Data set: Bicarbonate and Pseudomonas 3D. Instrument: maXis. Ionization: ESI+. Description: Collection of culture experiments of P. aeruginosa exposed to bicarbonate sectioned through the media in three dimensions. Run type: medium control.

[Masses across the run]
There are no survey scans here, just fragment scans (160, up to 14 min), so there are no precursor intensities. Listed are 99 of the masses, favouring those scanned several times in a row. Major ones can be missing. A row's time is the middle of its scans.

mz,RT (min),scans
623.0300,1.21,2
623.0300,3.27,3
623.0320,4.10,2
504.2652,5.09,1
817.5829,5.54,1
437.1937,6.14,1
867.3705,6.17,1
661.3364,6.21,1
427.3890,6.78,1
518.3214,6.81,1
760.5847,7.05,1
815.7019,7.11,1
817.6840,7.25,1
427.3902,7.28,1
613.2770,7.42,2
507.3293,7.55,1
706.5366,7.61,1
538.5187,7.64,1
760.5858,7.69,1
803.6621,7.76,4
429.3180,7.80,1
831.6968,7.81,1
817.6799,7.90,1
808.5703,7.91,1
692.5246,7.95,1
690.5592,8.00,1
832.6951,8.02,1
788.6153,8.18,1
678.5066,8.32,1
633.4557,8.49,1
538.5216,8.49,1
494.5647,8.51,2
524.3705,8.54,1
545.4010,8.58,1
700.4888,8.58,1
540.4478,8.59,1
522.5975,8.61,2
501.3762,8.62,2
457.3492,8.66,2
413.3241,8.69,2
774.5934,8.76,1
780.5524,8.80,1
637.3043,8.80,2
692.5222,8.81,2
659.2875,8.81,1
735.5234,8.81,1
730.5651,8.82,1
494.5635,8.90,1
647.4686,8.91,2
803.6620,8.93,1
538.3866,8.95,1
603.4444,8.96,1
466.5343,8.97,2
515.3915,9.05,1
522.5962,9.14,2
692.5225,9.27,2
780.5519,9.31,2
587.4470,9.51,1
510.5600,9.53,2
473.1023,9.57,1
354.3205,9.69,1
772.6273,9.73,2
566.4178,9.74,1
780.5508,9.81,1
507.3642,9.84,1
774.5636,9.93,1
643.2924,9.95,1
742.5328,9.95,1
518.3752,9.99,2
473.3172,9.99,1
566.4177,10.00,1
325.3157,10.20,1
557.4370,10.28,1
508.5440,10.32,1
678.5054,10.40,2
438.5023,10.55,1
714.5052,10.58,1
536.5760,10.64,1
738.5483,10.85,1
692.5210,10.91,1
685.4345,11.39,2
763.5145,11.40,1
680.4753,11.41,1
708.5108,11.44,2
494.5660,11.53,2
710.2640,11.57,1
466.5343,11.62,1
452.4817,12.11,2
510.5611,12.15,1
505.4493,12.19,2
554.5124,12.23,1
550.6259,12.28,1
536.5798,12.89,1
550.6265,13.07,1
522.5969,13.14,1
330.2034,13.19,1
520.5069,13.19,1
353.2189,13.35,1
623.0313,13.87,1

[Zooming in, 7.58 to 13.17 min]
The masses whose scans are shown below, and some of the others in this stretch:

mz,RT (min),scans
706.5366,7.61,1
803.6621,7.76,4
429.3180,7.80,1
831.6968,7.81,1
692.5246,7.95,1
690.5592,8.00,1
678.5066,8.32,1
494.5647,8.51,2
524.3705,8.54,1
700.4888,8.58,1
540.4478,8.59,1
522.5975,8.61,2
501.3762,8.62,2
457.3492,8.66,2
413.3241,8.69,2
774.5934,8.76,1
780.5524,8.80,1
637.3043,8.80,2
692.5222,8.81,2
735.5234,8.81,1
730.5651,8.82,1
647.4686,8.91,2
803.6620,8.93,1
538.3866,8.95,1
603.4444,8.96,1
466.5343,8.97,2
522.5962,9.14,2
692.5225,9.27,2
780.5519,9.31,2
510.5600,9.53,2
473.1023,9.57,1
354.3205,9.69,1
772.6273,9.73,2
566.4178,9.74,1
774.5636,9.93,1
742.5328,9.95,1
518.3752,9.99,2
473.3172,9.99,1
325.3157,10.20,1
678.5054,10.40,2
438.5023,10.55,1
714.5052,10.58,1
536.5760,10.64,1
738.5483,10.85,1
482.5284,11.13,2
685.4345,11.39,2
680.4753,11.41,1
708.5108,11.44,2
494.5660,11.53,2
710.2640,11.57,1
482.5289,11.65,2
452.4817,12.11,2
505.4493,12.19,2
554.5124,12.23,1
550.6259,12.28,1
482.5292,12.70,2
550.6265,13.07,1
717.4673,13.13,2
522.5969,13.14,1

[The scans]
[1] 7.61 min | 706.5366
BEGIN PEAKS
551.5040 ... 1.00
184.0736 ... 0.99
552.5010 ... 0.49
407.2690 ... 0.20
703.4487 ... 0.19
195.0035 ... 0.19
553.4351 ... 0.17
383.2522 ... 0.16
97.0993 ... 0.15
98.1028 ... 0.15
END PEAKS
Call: phosphatidylcholine; PC 30:0; C38H76NO8P; [M+H]+.
Annotated peaks: 552.5010 = C34H66NO4+ (loss of C4H11O4P); 551.5040 = C35H67O4+ (loss of C3H10NO4P); 195.0035 = C5H8O6P+; 184.0736 = C5H15NO4P+

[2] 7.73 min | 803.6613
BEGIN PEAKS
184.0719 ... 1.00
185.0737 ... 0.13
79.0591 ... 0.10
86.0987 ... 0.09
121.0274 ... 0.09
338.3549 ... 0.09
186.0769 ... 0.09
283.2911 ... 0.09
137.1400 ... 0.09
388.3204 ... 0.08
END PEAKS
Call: Tentative composition C45H92N2O7P+.
Annotated peaks: 388.3204 = C25H42NO2+; 184.0719 = C5H15NO4P+; 121.0274 = C7H5O2+

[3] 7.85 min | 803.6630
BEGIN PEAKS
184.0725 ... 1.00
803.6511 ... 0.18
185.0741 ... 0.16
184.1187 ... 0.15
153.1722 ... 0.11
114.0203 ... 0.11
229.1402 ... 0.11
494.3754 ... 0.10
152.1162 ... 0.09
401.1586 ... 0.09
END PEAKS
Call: Tentative composition C45H92N2O7P+.
Annotated peaks: 184.0725 = C5H15NO4P+

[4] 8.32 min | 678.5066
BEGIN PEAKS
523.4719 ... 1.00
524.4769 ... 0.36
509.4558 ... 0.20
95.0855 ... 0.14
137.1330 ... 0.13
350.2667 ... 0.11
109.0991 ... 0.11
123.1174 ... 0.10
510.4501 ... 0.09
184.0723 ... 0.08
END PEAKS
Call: Composition C36H73NO8P+; not identified further. Likely class: Glycerophospholipids.
Annotated peaks: 523.4719 = C33H63O4+ (loss of C3H10NO4P); 510.4501 = C31H60NO4+ (loss of C5H13O4P); 509.4558 = C32H61O4+ (loss of C4H12NO4P); 350.2667 = C21H36NO3+; 184.0723 = C5H15NO4P+; 137.1330 = C10H17+; 123.1174 = C9H15+; 95.0855 = C7H11+

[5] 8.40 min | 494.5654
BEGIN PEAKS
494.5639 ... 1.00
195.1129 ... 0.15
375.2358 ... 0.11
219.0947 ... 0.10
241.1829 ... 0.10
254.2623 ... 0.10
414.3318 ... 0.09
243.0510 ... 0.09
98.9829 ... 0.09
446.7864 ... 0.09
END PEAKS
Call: Tentative composition C34H72N+.

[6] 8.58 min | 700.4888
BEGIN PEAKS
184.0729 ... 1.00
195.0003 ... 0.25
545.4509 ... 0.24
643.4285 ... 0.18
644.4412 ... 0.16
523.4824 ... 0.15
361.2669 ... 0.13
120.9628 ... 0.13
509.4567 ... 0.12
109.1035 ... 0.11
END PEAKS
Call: [M+H]+ of PC 30:3, C38H70NO8P (rule-based lipid annotation).
Annotated peaks: 643.4285 = C35H64O8P+ (loss of C3H7N); 523.4824 = C37H63O+; 509.4567 = C32H61O4+ (loss of C6H10NO4P); 184.0729 = C5H15NO4P+

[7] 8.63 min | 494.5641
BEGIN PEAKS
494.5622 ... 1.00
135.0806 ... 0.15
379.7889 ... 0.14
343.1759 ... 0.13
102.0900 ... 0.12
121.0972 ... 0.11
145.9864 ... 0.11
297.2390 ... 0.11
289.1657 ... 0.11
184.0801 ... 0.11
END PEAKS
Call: Tentative composition C34H72N+. This scan alone may not settle the call. Much of the strong signal is not assigned to this ion.

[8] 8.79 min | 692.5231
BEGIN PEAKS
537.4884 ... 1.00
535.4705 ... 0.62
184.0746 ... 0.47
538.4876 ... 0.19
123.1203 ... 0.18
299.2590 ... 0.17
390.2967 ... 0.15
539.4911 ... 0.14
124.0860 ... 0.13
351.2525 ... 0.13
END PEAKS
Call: Tentative composition C37H75NO8P+. Likely class: Glycerophospholipids.
Annotated peaks: 537.4884 = C34H65O4+ (loss of C3H10NO4P); 535.4705 = C34H63O4+; 351.2525 = C21H35O4+; 299.2590 = C18H35O3+; 184.0746 = C12H10NO+

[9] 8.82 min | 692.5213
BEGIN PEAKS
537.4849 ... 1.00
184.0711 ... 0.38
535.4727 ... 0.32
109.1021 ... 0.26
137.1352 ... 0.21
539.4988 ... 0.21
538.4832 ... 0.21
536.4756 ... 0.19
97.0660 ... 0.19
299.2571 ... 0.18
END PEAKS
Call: Composition C37H75NO8P+; not identified further. Likely class: Glycerophospholipids.
Annotated peaks: 539.4988 = C34H67O4+ (loss of C3H8NO4P); 538.4832 = C33H64NO4+ (loss of C4H11O4P); 537.4849 = C34H65O4+ (loss of C3H10NO4P); 536.4756 = C30H67NO4P+ (loss of C7H8O4); 535.4727 = C34H63O4+; 299.2571 = C18H35O3+; 109.1021 = C8H13+

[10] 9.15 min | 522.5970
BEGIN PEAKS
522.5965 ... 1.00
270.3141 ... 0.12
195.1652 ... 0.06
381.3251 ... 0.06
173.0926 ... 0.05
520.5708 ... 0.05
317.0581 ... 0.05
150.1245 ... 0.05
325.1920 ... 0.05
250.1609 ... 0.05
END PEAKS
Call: Tentative composition C36H76N+.

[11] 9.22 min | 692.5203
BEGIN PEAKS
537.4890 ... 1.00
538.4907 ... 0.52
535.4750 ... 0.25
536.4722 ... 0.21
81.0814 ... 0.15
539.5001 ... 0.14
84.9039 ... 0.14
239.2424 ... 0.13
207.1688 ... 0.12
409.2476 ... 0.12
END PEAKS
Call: Composition C37H75NO8P+; not identified further. Likely class: Glycerophospholipids.
Annotated peaks: 539.5001 = C34H67O4+ (loss of C3H8NO4P); 537.4890 = C34H65O4+ (loss of C3H10NO4P); 535.4750 = C34H63O4+

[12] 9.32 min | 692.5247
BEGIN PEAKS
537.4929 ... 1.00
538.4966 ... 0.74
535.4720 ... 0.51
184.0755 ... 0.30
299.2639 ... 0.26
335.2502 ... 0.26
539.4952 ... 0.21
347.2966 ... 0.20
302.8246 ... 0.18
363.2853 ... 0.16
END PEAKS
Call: Composition C37H75NO8P+; not identified further. Likely class: Glycerophospholipids.
Annotated peaks: 535.4720 = C34H63O4+; 347.2966 = C23H39O2+; 184.0755 = C12H10NO+

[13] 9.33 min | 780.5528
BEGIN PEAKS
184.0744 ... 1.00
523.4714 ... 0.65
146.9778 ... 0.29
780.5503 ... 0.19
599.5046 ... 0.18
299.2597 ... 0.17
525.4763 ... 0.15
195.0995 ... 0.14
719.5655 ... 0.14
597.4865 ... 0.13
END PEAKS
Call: Tentative composition C44H79NO8P+. Likely class: Glycerophospholipids.
Annotated peaks: 780.5503 = C44H79NO8P+ (precursor); 599.5046 = C39H67O4+ (loss of C5H12NO4P); 523.4714 = C33H63O4+

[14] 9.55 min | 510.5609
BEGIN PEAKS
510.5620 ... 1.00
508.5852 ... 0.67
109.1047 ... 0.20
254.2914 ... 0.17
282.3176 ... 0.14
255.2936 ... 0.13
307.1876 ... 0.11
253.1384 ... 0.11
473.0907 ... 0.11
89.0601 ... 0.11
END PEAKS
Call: Tentative composition C34H72NO+. Much of the strong signal is not assigned to this ion.

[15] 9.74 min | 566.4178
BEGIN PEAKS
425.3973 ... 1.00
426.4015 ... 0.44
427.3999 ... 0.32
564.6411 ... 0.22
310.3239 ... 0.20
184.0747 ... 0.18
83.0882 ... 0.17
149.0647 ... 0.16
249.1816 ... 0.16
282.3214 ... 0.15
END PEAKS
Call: Tentative composition C29H61NO7P+.

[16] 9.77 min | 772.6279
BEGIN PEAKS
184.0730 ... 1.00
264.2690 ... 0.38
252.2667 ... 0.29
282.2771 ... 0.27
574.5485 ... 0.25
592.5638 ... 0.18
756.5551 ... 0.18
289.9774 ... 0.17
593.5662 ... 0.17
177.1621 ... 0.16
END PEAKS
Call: A weak lead: PC O-36:2, C44H86NO7P, [M+H]+. This scan alone may not settle the call.
Annotated peaks: 593.5662 = C42H73O+; 592.5638 = C38H74NO3+ (loss of C6H13O4P); 282.2771 = C18H36NO+; 264.2690 = C18H34N+; 252.2667 = C17H34N+; 184.0730 = C5H15NO4P+; 177.1621 = C13H21+

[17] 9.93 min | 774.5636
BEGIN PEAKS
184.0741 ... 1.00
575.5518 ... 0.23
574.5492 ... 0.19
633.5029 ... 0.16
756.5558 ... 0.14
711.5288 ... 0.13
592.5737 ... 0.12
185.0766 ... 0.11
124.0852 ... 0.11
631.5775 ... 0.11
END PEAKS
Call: Composition C42H81NO9P+; not identified further. Likely class: Glycerophospholipids.
Annotated peaks: 756.5558 = C42H79NO8P+ (loss of H2O); 711.5288 = C41H76O7P+ (loss of CH5NO2); 575.5518 = C35H76O3P+ (loss of C7H5NO6)

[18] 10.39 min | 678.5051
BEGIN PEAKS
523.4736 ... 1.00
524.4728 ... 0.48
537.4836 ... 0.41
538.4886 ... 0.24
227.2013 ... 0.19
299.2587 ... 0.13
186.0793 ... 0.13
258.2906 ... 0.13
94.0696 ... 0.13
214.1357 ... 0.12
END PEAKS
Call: PE 31:0, C36H72NO8P, [M+H]+; phosphatidylethanolamine by its class-specific fragments.
Annotated peaks: 537.4836 = C34H65O4+ (loss of C2H8NO4P); 523.4736 = C33H63O4+ (loss of C3H10NO4P); 299.2587 = C18H35O3+; 227.2013 = C14H27O2+

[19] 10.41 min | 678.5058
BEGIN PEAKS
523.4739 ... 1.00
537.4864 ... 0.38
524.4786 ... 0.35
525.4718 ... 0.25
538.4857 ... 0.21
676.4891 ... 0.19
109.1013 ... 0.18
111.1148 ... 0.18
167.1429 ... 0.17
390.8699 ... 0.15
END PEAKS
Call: Tentative composition C36H73NO8P+.

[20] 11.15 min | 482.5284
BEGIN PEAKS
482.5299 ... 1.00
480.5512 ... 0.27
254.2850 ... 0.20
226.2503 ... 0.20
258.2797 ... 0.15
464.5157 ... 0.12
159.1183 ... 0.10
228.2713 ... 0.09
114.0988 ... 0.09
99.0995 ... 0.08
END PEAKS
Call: Composition C32H68NO+; not identified further. This scan alone may not settle the call.

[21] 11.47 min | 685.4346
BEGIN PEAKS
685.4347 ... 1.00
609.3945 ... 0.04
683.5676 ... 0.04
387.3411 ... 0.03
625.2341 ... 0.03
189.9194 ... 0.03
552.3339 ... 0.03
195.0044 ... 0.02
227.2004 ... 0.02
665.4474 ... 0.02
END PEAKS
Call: Composition C42H63NaO4P+; not identified further. Another ion of the same compound would help confirm this.

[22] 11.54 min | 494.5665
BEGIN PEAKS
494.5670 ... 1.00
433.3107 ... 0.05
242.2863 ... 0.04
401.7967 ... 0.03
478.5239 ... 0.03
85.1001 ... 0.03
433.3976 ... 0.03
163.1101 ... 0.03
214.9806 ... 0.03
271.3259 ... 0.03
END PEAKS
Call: Tentative composition C34H72N+.

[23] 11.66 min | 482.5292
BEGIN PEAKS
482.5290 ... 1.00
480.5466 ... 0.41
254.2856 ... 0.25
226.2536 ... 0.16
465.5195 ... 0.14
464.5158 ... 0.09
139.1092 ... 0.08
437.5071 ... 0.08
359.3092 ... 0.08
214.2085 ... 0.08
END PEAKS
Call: Composition C32H68NO+; not identified further. This scan alone may not settle the call.

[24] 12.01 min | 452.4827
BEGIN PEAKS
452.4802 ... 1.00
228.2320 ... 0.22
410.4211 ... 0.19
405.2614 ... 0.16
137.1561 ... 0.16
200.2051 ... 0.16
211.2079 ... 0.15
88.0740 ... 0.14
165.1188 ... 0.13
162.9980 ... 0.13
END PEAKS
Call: Tentative composition C30H62NO+. Much of the strong signal is not assigned to this ion.

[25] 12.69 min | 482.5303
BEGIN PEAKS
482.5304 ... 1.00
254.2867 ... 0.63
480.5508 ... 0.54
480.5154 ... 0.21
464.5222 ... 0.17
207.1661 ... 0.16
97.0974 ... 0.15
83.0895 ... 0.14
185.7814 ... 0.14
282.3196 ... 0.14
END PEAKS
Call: Composition C32H68NO+; not identified further. This scan alone may not settle the call. Much of the strong signal is not assigned to this ion.

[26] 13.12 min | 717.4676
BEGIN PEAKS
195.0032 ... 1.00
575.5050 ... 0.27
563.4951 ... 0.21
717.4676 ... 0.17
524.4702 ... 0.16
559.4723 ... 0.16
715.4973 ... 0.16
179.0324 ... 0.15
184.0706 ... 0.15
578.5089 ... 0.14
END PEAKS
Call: Tentative composition C36H71NaO10P+.
Annotated peaks: 717.4676 = C36H71NaO10P+ (precursor); 559.4723 = C34H64NaO4+ (loss of C2H7O6P); 195.0032 = C3H9NaO6P+

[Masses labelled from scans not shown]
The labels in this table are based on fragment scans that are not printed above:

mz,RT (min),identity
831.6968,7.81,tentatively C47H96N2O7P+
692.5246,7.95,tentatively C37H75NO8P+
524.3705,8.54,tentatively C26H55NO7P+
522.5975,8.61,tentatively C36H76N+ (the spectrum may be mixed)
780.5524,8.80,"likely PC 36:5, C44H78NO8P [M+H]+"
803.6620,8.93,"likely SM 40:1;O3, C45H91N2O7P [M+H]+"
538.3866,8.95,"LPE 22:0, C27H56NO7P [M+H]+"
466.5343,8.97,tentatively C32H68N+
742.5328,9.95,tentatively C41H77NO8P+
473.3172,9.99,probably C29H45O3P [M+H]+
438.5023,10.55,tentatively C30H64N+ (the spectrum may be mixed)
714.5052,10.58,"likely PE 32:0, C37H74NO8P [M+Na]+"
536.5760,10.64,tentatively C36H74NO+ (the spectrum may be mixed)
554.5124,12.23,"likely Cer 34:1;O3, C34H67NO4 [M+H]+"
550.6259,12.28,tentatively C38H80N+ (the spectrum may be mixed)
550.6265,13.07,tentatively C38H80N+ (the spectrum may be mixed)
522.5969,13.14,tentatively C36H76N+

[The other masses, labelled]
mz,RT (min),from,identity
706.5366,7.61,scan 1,"PC 30:0, C38H76NO8P [M+H]+"
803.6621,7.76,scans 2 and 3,tentatively C45H92N2O7P+
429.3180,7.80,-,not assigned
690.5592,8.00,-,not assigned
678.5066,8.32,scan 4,C36H73NO8P+
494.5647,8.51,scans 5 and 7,tentatively C34H72N+
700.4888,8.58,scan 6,"PC 30:3, C38H70NO8P [M+H]+"
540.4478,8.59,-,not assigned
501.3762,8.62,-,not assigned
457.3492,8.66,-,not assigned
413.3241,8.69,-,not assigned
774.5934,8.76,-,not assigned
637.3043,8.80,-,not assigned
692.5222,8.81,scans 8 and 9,tentatively C37H75NO8P+
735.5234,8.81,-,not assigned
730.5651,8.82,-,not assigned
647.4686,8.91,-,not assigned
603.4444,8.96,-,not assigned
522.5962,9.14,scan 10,tentatively C36H76N+
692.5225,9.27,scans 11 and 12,C37H75NO8P+
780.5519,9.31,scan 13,tentatively C44H79NO8P+
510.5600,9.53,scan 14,tentatively C34H72NO+ (the spectrum may be mixed)
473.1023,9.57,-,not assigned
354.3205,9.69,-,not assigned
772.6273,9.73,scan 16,"tentatively PC O-36:2, C44H86NO7P [M+H]+"
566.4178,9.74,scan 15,tentatively C29H61NO7P+
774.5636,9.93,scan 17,C42H81NO9P+
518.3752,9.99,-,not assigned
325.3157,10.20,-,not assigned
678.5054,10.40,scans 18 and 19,"PE 31:0, C36H72NO8P [M+H]+"
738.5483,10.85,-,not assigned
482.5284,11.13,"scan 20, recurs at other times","probably C32H68NO+ (perhaps background, or a peak's tail)"
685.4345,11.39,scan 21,probably C42H63NaO4P+
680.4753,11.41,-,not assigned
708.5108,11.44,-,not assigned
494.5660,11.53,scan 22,tentatively C34H72N+
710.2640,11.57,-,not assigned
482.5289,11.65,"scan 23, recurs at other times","probably C32H68NO+ (perhaps background, or a peak's tail)"
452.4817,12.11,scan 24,tentatively C30H62NO+ (the spectrum may be mixed)
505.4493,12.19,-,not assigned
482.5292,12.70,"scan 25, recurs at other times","probably C32H68NO+ (the spectrum may be mixed) (perhaps background, or a peak's tail)"
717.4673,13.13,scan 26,tentatively C36H71NaO10P+